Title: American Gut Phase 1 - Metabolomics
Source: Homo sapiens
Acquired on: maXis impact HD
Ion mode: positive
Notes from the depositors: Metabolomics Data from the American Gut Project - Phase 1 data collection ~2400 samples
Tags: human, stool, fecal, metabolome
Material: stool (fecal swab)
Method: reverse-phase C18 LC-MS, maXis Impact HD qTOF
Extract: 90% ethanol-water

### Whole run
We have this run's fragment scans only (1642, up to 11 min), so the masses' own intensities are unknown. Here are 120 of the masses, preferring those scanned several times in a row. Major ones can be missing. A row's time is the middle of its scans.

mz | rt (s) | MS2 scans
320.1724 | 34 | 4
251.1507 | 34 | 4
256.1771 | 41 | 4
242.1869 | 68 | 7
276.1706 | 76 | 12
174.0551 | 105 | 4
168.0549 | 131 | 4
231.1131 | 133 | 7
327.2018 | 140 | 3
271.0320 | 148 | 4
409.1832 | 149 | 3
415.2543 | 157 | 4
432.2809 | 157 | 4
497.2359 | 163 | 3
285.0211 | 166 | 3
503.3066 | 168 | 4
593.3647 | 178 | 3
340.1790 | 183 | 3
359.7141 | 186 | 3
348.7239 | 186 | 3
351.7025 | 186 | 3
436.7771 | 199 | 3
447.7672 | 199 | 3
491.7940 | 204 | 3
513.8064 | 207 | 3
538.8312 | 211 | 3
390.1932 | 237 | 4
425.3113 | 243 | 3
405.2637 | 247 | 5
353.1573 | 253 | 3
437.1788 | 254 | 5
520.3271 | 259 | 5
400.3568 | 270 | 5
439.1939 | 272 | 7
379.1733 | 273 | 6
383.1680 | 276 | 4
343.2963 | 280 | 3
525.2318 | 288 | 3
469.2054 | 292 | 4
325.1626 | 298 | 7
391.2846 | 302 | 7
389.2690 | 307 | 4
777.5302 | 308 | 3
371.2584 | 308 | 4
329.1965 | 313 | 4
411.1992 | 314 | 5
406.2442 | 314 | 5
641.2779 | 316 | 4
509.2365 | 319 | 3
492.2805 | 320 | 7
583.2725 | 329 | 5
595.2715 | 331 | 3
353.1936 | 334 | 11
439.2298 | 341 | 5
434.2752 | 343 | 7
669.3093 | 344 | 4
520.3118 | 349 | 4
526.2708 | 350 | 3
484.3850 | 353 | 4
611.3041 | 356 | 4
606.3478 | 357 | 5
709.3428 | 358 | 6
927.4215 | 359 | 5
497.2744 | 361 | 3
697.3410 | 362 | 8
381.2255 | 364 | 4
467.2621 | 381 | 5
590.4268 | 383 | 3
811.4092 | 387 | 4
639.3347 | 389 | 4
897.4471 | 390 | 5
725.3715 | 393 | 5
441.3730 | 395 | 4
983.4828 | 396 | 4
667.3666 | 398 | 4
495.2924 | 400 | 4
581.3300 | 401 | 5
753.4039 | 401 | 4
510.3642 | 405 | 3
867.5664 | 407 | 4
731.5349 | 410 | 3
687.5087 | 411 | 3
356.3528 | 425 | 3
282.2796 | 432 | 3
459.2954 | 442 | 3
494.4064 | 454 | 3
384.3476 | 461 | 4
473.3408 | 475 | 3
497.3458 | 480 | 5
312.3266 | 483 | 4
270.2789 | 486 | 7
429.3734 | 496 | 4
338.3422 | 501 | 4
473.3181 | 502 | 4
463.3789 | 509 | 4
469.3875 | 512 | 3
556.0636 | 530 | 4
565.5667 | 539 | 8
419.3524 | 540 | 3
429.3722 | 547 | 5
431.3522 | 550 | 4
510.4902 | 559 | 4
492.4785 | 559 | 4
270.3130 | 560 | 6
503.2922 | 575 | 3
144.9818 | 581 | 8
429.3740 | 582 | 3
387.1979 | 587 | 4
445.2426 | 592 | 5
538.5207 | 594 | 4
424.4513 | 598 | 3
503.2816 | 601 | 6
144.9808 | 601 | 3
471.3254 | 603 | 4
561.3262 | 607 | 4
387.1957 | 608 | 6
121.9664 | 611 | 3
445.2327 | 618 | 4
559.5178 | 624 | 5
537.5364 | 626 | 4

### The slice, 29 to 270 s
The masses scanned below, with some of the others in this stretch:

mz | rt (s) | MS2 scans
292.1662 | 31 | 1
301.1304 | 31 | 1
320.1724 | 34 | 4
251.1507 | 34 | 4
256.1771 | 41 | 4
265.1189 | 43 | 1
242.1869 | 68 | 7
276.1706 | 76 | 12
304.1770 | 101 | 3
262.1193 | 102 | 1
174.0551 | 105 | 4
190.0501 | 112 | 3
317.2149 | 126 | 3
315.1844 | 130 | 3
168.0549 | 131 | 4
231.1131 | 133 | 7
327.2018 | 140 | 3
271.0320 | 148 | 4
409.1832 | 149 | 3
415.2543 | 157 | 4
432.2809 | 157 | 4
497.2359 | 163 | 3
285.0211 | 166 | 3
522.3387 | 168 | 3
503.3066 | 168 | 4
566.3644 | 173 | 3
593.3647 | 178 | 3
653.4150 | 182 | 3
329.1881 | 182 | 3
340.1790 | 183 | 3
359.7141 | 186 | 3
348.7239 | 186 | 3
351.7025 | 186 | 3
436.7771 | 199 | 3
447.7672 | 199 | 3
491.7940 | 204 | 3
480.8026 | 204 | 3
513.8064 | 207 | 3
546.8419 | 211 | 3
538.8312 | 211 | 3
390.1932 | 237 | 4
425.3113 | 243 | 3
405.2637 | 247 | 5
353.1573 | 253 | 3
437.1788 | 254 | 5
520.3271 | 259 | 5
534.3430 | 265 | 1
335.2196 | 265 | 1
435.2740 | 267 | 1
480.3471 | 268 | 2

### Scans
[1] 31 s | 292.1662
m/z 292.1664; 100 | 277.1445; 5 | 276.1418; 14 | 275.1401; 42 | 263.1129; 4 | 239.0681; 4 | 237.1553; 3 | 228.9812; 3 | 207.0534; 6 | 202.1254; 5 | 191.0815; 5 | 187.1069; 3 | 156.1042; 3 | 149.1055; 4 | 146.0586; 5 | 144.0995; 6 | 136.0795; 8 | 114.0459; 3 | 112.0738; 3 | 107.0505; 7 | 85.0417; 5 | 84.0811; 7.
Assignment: Best ion formula, uncertain: C15H22N3O3+.

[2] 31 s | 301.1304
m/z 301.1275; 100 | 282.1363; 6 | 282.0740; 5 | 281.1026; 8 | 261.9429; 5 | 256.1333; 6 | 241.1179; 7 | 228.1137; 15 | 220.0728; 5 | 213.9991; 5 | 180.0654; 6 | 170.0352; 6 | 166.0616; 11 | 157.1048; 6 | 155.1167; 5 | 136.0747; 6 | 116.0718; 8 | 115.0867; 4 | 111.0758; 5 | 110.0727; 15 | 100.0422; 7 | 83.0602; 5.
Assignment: Fragments with one fitting formula: 115.0867 C5H11N2O+, 83.0602 C4H7N2+. Formula: undetermined. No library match.

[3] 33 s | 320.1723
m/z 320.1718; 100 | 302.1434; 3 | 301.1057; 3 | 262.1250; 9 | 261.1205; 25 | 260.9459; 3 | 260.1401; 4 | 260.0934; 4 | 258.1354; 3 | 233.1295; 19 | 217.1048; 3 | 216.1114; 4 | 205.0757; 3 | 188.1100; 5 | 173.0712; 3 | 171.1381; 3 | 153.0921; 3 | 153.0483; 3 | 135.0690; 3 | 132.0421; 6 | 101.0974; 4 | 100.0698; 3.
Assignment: Fragments with one fitting formula: 171.1381 C10H19O2+. Formula: undetermined. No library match.

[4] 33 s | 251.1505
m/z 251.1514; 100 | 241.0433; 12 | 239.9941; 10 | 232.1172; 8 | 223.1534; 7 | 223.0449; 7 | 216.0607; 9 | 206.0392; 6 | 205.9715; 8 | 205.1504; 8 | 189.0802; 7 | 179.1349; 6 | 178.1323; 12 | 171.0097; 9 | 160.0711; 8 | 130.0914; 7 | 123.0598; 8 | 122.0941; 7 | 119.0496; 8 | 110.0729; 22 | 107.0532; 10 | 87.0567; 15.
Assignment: Ion formula C12H19N4O2+; adduct and structure open. This scan alone may not settle the call.

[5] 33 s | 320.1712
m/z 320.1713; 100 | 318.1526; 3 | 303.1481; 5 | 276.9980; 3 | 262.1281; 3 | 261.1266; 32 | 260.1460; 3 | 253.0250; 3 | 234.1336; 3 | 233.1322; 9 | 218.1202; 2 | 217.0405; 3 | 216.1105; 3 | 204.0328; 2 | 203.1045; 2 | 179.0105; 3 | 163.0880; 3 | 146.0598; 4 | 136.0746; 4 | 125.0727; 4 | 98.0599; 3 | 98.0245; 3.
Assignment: Fragments with one fitting formula: 98.0599 C5H8NO+. Formula: undetermined. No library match.

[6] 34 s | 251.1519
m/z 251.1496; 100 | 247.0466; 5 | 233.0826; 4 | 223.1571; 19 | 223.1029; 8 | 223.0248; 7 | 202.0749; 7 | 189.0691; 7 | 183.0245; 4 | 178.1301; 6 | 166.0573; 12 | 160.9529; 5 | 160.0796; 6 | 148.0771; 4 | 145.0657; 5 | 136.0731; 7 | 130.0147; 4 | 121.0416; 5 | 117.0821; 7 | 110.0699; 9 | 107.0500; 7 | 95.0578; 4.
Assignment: Losses from the precursor: CO to 223.1571. Formula: undetermined. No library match.

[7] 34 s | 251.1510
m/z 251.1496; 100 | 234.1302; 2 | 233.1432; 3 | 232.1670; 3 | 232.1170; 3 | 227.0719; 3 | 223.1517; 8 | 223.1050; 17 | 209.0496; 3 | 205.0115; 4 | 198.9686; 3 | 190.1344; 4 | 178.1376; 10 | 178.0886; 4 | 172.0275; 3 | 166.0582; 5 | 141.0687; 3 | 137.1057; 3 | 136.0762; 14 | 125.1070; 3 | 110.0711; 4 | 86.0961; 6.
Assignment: Ion formula C12H19N4O2+; adduct and structure open. This scan alone may not settle the call.

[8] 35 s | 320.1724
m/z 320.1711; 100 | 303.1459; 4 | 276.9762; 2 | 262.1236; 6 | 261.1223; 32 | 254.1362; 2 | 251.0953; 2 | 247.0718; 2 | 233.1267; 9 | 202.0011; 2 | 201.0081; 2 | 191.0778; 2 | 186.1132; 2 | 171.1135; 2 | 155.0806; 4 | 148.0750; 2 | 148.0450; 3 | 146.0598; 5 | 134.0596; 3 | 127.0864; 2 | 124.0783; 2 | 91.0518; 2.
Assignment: Losses from the precursor: NH3 to 303.1459. Fragments with one fitting formula: 127.0864 C6H11N2O+. Ranked ion formulas (unconfirmed): C15H22N5O3+ 0.13. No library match.

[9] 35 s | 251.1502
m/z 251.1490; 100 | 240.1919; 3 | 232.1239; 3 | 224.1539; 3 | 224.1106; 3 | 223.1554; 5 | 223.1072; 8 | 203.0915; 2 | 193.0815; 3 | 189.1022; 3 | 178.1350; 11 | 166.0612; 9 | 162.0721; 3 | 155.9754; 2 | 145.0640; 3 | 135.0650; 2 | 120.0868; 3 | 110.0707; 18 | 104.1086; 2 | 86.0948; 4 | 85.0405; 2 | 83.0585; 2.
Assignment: Likely formula C12H18N4O2 ([M+H]+, ion C12H19N4O2+).

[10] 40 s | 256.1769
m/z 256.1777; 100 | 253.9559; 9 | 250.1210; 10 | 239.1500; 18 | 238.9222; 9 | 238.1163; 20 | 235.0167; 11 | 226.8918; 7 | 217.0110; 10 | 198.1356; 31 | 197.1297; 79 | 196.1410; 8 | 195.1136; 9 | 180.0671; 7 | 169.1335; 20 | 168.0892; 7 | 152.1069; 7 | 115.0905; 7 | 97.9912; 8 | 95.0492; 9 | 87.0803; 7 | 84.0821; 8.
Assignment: Best ion formula, uncertain: C11H22N5O2+.

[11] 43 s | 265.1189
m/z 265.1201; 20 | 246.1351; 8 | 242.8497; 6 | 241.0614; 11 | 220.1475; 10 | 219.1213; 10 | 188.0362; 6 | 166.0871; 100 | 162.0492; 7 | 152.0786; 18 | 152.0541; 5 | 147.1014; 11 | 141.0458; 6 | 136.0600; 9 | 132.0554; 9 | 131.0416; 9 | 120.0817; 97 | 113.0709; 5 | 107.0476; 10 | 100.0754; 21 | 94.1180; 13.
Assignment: Fragments with one fitting formula: 147.1014 C7H15O3+, 132.0554 C7H6N3+, 113.0709 C5H9N2O+, 100.0754 C5H10NO+. Formula: undetermined. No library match.

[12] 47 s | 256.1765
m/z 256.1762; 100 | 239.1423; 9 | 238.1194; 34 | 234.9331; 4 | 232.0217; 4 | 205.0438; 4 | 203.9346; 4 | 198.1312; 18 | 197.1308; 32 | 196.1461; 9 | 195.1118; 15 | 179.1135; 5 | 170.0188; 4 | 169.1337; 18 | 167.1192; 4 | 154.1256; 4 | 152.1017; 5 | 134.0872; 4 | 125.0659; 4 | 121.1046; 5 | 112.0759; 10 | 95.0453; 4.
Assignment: Fragments with one fitting formula: 169.1337 C9H17N2O+. Formula: undetermined. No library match.

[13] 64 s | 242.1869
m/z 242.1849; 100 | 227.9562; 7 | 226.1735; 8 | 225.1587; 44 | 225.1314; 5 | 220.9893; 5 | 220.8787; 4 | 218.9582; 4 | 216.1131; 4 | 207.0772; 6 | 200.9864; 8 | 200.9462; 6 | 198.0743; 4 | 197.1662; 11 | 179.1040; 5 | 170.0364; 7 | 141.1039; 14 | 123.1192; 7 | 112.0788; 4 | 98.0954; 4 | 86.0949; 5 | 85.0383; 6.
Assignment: Best ion formula, uncertain: C12H24N3O2+. This scan alone may not settle the call.

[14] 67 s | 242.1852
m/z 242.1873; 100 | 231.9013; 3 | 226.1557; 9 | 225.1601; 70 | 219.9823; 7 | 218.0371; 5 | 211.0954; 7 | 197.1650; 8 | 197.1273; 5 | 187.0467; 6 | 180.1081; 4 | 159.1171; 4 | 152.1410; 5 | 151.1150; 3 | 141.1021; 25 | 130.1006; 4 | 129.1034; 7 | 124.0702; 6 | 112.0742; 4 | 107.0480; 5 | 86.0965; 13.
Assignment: Fragments with one fitting formula: 141.1021 C7H13N2O+, 86.0965 C5H12N+. Commonly read as 86.0965 (leucine or isoleucine immonium), though other structures fit. Formula: undetermined. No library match.

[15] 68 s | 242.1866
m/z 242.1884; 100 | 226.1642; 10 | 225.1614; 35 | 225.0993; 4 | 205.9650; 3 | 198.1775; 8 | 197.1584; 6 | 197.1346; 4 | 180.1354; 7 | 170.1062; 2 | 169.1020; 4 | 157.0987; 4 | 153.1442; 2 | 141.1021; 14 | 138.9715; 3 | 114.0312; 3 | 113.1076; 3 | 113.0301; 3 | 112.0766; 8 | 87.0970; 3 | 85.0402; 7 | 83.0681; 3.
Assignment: Fragments with one fitting formula: 141.1021 C7H13N2O+, 113.1076 C6H13N2+. Formula: undetermined. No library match.

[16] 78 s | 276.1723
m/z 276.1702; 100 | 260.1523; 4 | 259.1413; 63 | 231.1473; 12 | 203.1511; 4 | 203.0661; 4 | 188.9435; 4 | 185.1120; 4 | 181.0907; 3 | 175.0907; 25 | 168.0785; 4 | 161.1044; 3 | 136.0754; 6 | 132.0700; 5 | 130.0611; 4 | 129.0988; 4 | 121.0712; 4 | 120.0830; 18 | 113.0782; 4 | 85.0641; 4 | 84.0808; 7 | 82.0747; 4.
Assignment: Fragments with one fitting formula: 136.0754 C8H10NO+, 84.0808 C5H10N+. Formula: undetermined. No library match.

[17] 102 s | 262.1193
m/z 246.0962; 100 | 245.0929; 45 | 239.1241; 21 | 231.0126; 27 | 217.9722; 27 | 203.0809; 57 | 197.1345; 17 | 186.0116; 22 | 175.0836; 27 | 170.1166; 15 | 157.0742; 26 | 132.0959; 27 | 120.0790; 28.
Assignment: Best ion formula, uncertain: C13H16N3O3+. The call may need more than this one scan.

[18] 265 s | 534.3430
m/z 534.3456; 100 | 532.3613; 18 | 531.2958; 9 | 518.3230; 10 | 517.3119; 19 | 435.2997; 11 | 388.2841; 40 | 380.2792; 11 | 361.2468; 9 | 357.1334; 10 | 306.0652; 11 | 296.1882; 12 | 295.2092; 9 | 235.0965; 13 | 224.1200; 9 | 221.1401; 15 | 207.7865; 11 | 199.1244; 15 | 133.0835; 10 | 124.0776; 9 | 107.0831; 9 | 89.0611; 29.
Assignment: Best ion formula, uncertain: C30H48NO7+.

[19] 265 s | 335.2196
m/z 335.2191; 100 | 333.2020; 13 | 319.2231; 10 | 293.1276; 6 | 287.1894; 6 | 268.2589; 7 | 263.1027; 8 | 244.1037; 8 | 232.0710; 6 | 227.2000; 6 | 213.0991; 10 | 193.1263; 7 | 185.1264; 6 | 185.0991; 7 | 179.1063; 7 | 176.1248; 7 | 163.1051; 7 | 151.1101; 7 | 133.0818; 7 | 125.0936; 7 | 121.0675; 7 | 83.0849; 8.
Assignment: Best ion formula, uncertain: C18H32NaO4+.

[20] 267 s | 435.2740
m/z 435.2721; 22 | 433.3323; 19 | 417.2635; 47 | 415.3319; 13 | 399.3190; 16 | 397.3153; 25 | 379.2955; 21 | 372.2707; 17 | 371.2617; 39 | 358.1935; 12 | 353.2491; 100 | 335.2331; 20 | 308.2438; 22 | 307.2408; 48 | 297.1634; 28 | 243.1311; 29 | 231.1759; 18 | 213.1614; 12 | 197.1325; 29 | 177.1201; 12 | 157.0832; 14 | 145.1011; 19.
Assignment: Ion formula C25H39O6+; adduct and structure open.

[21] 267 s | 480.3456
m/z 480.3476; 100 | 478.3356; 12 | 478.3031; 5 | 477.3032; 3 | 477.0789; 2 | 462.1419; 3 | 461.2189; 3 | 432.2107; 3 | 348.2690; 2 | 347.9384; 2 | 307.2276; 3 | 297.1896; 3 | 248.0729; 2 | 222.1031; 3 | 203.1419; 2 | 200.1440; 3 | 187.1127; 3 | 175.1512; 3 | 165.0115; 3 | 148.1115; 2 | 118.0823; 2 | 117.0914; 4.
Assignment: Fragments with one fitting formula: 148.1115 C10H14N+, 117.0914 C6H13O2+. Formula: undetermined. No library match.

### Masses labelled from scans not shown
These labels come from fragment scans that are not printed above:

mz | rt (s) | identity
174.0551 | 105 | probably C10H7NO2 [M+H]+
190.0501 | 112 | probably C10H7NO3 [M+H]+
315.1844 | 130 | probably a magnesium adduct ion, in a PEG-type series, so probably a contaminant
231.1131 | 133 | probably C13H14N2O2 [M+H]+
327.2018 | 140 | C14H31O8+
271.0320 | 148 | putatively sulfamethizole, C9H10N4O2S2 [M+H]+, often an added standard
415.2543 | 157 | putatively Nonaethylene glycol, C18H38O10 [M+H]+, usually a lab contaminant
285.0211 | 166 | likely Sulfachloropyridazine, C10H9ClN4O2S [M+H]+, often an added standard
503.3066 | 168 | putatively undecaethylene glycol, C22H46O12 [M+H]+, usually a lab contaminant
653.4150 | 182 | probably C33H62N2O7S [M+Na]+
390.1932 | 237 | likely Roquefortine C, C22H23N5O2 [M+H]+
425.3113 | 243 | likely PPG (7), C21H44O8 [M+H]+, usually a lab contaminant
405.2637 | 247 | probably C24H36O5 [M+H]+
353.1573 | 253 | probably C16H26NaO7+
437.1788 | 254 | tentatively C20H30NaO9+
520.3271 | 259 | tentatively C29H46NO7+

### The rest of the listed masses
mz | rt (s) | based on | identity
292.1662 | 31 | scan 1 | tentatively C15H22N3O3+
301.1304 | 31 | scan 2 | no label
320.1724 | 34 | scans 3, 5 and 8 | no label
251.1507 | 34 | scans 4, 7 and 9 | probably C12H18N4O2 [M+H]+
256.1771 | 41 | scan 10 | tentatively C11H22N5O2+
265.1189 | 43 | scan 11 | no label
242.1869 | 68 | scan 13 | tentatively C12H24N3O2+
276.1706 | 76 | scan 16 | no label
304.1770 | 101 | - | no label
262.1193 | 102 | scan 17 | tentatively C13H16N3O3+
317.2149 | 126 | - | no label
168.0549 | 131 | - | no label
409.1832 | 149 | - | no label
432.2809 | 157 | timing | probably [M+NH4]+ of the molecule that gives 415.2543 (putatively Nonaethylene glycol), usually a lab contaminant
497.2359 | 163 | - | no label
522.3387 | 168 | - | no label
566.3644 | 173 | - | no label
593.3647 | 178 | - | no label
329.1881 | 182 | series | likely an ethoxylated polymer, one of a series 44.026 Da apart in neutral mass
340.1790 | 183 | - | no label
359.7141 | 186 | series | likely an ethoxylated polymer, one of a series 44.026 Da apart in neutral mass
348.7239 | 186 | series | likely an ethoxylated polymer, one of a series 44.026 Da apart in neutral mass
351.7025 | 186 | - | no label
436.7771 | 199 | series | likely an ethoxylated polymer, one of a series 44.026 Da apart in neutral mass
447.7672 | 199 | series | likely an ethoxylated polymer, one of a series 44.026 Da apart in neutral mass
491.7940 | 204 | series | likely an ethoxylated polymer, one of a series 44.026 Da apart in neutral mass
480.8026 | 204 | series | likely an ethoxylated polymer, one of a series 44.026 Da apart in neutral mass
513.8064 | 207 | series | likely an ethoxylated polymer, one of a series 44.026 Da apart in neutral mass
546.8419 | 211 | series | likely an ethoxylated polymer, one of a series 44.026 Da apart in neutral mass
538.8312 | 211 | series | likely an ethoxylated polymer, one of a series 44.026 Da apart in neutral mass
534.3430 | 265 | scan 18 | tentatively C30H48NO7+
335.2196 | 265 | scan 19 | tentatively C18H32NaO4+
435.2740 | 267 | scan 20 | probably C25H39O6+
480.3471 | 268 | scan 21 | no label

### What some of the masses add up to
- At 157 s, 2 masses probably come from one molecule, putatively Nonaethylene glycol (C18H38O10), usually a lab contaminant: 415.2543 [M+H]+ and 432.2809 [M+NH4]+.